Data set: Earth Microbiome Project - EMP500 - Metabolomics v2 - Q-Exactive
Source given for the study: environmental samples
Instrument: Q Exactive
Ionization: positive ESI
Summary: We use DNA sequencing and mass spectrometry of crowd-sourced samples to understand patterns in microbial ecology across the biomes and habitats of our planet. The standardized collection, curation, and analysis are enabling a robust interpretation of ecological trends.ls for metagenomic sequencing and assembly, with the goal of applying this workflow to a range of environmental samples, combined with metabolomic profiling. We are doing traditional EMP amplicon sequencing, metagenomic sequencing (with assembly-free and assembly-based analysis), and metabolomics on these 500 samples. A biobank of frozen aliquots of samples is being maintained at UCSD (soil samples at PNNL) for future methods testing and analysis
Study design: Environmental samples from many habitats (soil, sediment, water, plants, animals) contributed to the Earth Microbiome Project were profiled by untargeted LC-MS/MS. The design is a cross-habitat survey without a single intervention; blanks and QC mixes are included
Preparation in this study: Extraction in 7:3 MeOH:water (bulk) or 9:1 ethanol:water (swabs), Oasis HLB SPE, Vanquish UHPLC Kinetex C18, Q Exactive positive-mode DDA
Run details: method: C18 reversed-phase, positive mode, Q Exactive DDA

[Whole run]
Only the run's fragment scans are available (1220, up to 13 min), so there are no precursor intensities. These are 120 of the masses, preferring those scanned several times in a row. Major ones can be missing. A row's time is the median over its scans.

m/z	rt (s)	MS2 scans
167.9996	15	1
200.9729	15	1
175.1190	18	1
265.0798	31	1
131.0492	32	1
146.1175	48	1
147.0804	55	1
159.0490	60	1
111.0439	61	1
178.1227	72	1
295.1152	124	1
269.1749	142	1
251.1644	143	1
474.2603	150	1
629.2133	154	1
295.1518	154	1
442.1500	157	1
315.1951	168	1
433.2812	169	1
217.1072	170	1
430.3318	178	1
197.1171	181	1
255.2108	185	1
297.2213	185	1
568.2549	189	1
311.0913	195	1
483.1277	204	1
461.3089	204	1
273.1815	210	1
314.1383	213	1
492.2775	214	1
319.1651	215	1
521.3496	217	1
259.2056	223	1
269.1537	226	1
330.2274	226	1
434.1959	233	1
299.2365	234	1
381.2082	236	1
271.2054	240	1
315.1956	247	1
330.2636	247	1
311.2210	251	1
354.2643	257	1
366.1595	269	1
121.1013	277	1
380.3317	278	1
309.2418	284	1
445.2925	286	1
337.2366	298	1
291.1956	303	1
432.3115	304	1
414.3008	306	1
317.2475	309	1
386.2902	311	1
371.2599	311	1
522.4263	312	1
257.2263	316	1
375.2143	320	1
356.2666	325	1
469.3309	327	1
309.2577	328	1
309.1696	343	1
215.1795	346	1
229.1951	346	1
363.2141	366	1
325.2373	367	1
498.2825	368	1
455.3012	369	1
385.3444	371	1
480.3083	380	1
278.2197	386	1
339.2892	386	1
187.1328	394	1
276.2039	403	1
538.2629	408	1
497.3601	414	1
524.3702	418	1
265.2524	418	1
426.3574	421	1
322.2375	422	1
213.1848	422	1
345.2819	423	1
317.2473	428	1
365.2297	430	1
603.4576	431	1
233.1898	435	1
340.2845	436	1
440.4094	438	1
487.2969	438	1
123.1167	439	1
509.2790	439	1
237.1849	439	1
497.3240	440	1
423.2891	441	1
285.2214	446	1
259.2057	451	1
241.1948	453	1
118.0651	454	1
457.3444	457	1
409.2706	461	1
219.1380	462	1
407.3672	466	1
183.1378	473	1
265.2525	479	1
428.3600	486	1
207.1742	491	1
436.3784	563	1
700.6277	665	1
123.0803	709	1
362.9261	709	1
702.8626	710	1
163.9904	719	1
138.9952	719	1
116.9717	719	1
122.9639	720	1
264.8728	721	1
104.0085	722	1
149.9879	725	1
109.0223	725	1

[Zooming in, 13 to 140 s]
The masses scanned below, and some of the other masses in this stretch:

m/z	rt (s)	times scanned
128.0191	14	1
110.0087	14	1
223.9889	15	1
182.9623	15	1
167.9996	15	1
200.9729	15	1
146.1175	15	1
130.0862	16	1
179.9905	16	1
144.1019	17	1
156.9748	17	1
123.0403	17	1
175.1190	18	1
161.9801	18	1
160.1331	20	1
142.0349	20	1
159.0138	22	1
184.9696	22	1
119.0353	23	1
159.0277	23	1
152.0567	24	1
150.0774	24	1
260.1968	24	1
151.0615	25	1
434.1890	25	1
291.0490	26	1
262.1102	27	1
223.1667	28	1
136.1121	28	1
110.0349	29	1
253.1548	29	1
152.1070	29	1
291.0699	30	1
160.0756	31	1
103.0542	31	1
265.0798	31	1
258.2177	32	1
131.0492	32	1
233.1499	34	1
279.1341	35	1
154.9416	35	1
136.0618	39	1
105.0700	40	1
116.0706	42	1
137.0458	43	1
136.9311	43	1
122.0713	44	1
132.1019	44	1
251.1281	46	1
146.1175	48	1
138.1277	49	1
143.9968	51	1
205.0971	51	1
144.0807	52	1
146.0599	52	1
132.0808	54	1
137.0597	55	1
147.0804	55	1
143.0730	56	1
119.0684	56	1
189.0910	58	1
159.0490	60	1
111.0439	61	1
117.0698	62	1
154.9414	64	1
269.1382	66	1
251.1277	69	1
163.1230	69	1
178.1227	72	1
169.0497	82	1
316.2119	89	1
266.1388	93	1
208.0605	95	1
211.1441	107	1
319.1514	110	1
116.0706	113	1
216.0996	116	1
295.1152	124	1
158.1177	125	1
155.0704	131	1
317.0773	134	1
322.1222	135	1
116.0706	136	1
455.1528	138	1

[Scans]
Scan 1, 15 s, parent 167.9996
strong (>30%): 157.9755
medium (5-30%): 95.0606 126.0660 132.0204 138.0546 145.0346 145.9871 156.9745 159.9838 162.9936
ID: No confident formula. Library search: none.

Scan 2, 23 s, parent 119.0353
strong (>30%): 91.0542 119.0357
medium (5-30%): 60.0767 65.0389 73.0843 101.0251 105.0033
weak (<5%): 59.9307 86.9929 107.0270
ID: Composition C5H3N4+; not identified further. Another ion of the same compound would help confirm this.

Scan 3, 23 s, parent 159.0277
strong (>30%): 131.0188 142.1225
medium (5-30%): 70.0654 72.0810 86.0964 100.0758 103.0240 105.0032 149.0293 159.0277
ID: Best ion formula, uncertain: C5H4N4NaO+. Another ion of the same compound would help confirm this. Much of the strong signal is not assigned to this ion.

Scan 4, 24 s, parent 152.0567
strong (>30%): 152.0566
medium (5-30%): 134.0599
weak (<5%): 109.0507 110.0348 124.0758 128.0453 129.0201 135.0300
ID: Composition C5H6N5O+; not identified further.

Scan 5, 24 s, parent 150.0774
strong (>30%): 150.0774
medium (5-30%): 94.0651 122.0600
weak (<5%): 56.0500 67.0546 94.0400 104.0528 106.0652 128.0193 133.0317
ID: Ion C6H8N5+, likely [M+H]+ of C6H7N5; structure open.

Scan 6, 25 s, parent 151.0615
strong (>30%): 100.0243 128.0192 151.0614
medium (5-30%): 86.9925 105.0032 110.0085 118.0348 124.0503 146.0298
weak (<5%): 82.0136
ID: Best ion formula, uncertain: C6H7N4O+. This scan alone may not settle the call. Much of the strong signal is not assigned to this ion.

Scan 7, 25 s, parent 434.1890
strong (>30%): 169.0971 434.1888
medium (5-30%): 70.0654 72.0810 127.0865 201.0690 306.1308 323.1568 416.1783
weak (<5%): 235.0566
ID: Ion C17H32N5O4S2+, likely [M+H]+ of C17H31N5O4S2; structure open. Likely class: Carboxylic acids and derivatives.
Assigned peaks: m/z 434.1888 C17H32N5O4S2+ precursor; m/z 416.1783 C17H30N5O3S2+; m/z 323.1568 C12H27N4O2S2+; m/z 306.1308 C12H24N3O2S2+; m/z 169.0971 C8H13N2O2+; m/z 127.0865 C6H11N2O+; m/z 72.0810 C4H10N+; m/z 70.0654 C4H8N+

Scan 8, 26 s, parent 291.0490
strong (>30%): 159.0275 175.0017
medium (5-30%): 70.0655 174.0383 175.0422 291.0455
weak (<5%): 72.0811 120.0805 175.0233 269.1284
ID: Fragments with one fitting formula: 70.0655 C4H8N+. Tentative formulas, best first: C8H12N4O6P+, score 0.28. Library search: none.

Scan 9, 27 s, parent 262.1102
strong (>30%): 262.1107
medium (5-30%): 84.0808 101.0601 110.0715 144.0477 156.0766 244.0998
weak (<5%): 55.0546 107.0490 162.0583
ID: Mass differences fit H2O to 244.0998. Fragments with one fitting formula: 110.0715 C5H8N3+, 101.0601 C5H9O2+, 84.0808 C5H10N+, 55.0546 C4H7+. Possible markers: 110.0715 (histidine immonium), 84.0808 (lysine or pipecolate immonium). No confident formula. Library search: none.

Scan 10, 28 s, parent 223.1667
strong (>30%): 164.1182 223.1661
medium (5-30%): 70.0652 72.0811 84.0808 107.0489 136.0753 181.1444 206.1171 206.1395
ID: Ion C10H19N6+, likely [M+H]+ of C10H18N6; structure open.
Assigned peaks: m/z 223.1661 C10H19N6+ precursor; m/z 206.1395 C10H16N5+; m/z 181.1444 C9H17N4+; m/z 164.1182 C9H14N3+; m/z 84.0808 C5H10N+; m/z 72.0811 C4H10N+; m/z 70.0652 C4H8N+

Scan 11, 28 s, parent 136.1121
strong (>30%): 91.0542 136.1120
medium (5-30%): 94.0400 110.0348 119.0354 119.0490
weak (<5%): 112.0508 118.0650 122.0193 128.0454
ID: Composition C9H14N+; not identified further.

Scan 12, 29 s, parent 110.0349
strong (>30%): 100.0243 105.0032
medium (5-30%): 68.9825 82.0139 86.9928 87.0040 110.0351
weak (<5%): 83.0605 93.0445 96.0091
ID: Best ion formula, uncertain: C4H4N3O+. May be an in-source fragment. Much of the strong signal is not assigned to this ion.

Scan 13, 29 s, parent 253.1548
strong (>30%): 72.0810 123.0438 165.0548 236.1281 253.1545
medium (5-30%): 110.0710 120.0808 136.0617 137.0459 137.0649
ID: Likely N-(4-aminobutyl)-3-(3,4-dihydroxyphenyl)propanimidic acid, NCCCCNC(=O)CCc1ccc(O)c(O)c1 (C13H20N2O3, [M+H]+). Likely class: Phenols.
Possible structures for C13H20N2O3 [M+H]+ (probability): N-(4-aminobutyl)-3-(3,4-dihydroxyphenyl)propanimidic acid, NCCCCNC(=O)CCc1ccc(O)c(O)c1 (75%); other (25%)
Assigned peaks: m/z 253.1545 C13H21N2O3+ precursor; m/z 236.1281 C13H18NO3+; m/z 165.0548 C9H9O3+ (piece *C(=O)CCc1ccc(O)c(O)c1); m/z 123.0438 C7H7O2+ (piece *Cc1ccc(O)c(O)c1); m/z 120.0808 C8H10N+; m/z 72.0810 C4H10N+ (piece *CCCCN)

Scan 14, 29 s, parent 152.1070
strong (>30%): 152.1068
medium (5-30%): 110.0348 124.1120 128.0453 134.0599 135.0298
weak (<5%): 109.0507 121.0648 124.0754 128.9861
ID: Best ion formula, uncertain: C9H14NO+. This scan alone may not settle the call.

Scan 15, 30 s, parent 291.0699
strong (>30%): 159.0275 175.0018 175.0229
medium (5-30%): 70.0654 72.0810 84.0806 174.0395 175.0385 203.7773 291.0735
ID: Best ion formula, uncertain: C10H12N4NaO5+.
Possible structures for C10H12N4O5 [M+Na]+ (probability): Inosine, O=c1nc[nH]c2c1ncn2C1OC(CO)C(O)C1O (17%); O=c1[nH]c(=O)c2ncn(C3CC(O)C(CO)O3)c2[nH]1 (6%); O=c1c2ncn(C3CC(O)C(CO)O3)c2ncn1O (4%); other (73%)
Assigned peaks: m/z 175.0385 C8H5N3O2+•; m/z 175.0229 C5H4N4NaO2+; m/z 174.0395 C6H8NO5+; m/z 159.0275 C5H4N4NaO+; m/z 84.0806 C5H10N+; m/z 72.0810 C4H10N+; m/z 70.0654 C4H8N+

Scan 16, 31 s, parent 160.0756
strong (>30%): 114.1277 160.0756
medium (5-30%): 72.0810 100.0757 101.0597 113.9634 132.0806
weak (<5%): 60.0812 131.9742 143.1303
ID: Best ion formula, uncertain: C10H10NO+.

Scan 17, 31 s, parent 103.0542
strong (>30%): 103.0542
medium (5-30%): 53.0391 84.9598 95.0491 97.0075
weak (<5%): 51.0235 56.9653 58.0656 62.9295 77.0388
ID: Composition C8H7+; not identified further. This scan alone may not settle the call.

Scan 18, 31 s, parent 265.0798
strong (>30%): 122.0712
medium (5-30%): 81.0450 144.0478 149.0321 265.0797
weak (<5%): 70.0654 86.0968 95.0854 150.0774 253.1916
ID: Composition C10H14N2NaO5+; not identified further.

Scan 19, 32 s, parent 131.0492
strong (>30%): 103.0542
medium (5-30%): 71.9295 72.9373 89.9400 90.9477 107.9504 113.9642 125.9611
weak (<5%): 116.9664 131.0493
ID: [M+H-H2O]+ of Cinnamic acid (C9H8O2); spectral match. O=C(O)C=Cc1ccccc1. Belongs to Cinnamic acids and derivatives.
Assigned peaks: m/z 131.0493 C9H7O+ precursor; m/z 103.0542 C8H7+

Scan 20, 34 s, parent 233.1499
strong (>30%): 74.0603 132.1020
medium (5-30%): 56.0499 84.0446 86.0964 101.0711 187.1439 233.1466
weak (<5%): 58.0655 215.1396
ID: Ion C10H21N2O4+, likely [M+H]+ of C10H20N2O4; structure open. Likely class: Carboxylic acids and derivatives.
Assigned peaks: m/z 215.1396 C10H19N2O3+; m/z 187.1439 C9H19N2O2+; m/z 132.1020 C6H14NO2+; m/z 101.0711 C4H9N2O+; m/z 86.0964 C5H12N+; m/z 84.0446 C4H6NO+; m/z 74.0603 C3H8NO+; m/z 58.0655 C3H8N+; m/z 56.0499 C3H6N+

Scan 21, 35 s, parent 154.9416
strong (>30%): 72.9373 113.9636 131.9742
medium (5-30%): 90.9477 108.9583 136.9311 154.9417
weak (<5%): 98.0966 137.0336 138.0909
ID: Reads as inorganic or metal-containing ion.

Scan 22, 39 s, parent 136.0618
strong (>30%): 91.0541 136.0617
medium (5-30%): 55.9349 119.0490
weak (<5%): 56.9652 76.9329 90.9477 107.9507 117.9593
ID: Composition C5H6N5+; not identified further.

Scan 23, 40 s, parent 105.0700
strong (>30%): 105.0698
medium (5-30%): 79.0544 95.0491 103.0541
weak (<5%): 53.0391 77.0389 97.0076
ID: Composition C8H9+; not identified further.

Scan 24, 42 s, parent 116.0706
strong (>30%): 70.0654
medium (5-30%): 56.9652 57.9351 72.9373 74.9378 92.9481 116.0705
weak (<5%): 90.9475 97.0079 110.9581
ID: Tentatively Proline, O=C(O)C1CCCN1 (C5H9NO2, [M+H]+). Likely class: Carboxylic acids and derivatives.
Possible structures for C5H9NO2 [M+H]+ (probability): Proline, O=C(O)C1CCCN1 (66%); other (34%)
Assigned peaks: m/z 116.0705 C5H10NO2+ precursor; m/z 70.0654 C4H8N+

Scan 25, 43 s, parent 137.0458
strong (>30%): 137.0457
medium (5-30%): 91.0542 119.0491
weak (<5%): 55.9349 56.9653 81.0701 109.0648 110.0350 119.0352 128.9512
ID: Best ion formula, uncertain: C5H5N4O+. This scan alone may not settle the call.

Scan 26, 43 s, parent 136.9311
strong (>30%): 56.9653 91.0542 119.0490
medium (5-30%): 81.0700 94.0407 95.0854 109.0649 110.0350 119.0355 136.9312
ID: Mass differences fit HPO3 to 56.9653. No confident formula. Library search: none.

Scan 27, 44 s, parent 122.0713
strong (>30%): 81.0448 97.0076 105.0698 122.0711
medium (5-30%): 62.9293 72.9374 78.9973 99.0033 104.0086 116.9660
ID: Composition C6H8N3+; not identified further. This scan alone may not settle the call.

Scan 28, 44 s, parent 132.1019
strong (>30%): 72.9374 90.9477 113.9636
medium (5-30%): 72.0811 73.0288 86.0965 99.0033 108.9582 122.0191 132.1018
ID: Composition C6H14NO2+; not identified further. Much of the strong signal is not assigned to this ion.

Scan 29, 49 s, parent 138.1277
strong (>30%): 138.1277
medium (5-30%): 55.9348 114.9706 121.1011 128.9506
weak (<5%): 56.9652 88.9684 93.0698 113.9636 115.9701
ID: Composition C9H16N+; not identified further. This scan alone may not settle the call.

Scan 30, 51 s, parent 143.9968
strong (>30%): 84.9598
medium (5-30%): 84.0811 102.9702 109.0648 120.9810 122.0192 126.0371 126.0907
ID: Reads as inorganic or metal-containing ion.

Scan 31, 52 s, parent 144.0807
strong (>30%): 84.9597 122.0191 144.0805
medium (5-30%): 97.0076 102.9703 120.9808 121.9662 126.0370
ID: Best ion formula, uncertain: C10H10N+. This scan alone may not settle the call. Much of the strong signal is not assigned to this ion.

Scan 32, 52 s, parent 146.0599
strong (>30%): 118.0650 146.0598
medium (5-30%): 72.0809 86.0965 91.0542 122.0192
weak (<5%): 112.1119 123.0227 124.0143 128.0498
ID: Composition C9H8NO+; not identified further. Likely class: Indoles and derivatives. This scan alone may not settle the call.
Assigned peaks: m/z 146.0598 C9H8NO+ precursor; m/z 118.0650 C8H8N+; m/z 91.0542 C7H7+

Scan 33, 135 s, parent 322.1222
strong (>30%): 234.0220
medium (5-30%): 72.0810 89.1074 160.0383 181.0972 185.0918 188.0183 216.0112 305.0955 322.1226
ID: The ion is best explained as C15H20N3O3S+.
Assigned peaks: m/z 322.1226 C15H20N3O3S+ precursor; m/z 305.0955 C15H17N2O3S+; m/z 234.0220 C11H8NO3S+; m/z 185.0918 C8H13N2O3+; m/z 181.0972 C9H13N2O2+; m/z 160.0383 C9H6NO2+; m/z 89.1074 C4H13N2+; m/z 72.0810 C4H10N+

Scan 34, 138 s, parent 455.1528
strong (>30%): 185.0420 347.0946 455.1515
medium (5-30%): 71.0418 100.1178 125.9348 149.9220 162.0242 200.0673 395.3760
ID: Best ion formula, uncertain: C19H28NaO11+.
Possible structures for C19H28O11 [M+Na]+ (probability): OCC1OC(OC2C(CO)OC(OCc3ccccc3)C(O)C2O)C(O)C(O)C1O (12%); other (88%)
Assigned peaks: m/z 455.1515 C19H28NaO11+ precursor; m/z 347.0946 C12H20NaO10+; m/z 185.0420 C6H10NaO5+

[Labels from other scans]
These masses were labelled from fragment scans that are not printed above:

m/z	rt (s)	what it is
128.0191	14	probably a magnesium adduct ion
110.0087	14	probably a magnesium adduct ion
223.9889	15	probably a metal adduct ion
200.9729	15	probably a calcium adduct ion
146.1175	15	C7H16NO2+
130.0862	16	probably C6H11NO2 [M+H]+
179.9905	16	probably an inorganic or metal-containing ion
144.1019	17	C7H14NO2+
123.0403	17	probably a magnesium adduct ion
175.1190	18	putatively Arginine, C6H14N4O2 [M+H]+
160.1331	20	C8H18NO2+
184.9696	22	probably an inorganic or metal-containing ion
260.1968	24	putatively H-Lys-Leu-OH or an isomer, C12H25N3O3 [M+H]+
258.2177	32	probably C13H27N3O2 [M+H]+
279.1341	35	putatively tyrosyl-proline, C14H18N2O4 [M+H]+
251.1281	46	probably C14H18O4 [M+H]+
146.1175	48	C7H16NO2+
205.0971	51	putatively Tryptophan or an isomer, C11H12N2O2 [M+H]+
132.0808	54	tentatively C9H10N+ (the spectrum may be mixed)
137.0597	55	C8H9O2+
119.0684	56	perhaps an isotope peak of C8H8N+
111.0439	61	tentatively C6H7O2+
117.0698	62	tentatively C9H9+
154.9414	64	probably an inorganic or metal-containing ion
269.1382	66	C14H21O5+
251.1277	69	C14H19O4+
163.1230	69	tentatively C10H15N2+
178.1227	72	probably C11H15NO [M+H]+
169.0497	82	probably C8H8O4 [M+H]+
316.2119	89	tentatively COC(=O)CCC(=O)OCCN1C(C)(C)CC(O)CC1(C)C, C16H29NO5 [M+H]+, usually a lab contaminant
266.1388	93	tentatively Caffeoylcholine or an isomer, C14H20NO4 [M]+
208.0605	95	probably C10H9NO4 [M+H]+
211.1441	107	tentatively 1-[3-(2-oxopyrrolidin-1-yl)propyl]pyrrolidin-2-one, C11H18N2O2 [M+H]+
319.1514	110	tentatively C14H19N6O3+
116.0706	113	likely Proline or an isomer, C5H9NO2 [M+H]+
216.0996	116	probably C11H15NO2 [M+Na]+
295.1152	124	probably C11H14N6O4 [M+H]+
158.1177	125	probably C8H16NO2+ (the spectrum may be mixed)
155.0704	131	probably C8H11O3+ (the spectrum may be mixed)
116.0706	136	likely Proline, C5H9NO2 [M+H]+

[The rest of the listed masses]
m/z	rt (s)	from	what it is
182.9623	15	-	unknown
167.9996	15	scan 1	unknown
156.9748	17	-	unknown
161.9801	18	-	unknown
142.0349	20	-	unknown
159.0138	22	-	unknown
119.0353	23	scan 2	probably C5H3N4+
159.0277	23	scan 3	tentatively C5H4N4NaO+ (the spectrum may be mixed)
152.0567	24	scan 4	probably C5H6N5O+
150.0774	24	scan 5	probably C6H7N5 [M+H]+
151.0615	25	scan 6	tentatively C6H7N4O+ (the spectrum may be mixed)
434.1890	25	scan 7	probably C17H31N5O4S2 [M+H]+
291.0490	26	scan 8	unknown
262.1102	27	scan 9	unknown
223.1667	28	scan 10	probably C10H18N6 [M+H]+
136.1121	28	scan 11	probably C9H14N+
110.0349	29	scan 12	tentatively C4H4N3O+ (the spectrum may be mixed)
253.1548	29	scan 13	likely N-(4-aminobutyl)-3-(3,4-dihydroxyphenyl)propanimidic acid, C13H20N2O3 [M+H]+
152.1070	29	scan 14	tentatively C9H14NO+
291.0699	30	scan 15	tentatively C10H12N4NaO5+
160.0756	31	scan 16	tentatively C10H10NO+
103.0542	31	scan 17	probably C8H7+
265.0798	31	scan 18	probably C10H14N2NaO5+
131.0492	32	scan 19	putatively Cinnamic acid, C9H8O2 [M+H-H2O]+
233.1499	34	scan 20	probably C10H20N2O4 [M+H]+
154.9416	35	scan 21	probably an inorganic or metal-containing ion
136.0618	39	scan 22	probably C5H6N5+
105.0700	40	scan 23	probably C8H9+
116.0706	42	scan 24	tentatively Proline, C5H9NO2 [M+H]+
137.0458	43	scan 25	tentatively C5H5N4O+
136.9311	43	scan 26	unknown
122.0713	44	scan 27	probably C6H8N3+
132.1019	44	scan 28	probably C6H14NO2+ (the spectrum may be mixed)
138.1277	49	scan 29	probably C9H16N+
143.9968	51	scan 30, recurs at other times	probably an inorganic or metal-containing ion (perhaps background, or a peak's tail)
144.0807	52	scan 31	tentatively C10H10N+ (the spectrum may be mixed)
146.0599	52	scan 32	probably C9H8NO+
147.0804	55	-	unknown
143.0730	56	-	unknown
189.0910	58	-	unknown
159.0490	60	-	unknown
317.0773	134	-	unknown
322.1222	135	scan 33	C15H20N3O3S+
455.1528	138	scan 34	tentatively C19H28NaO11+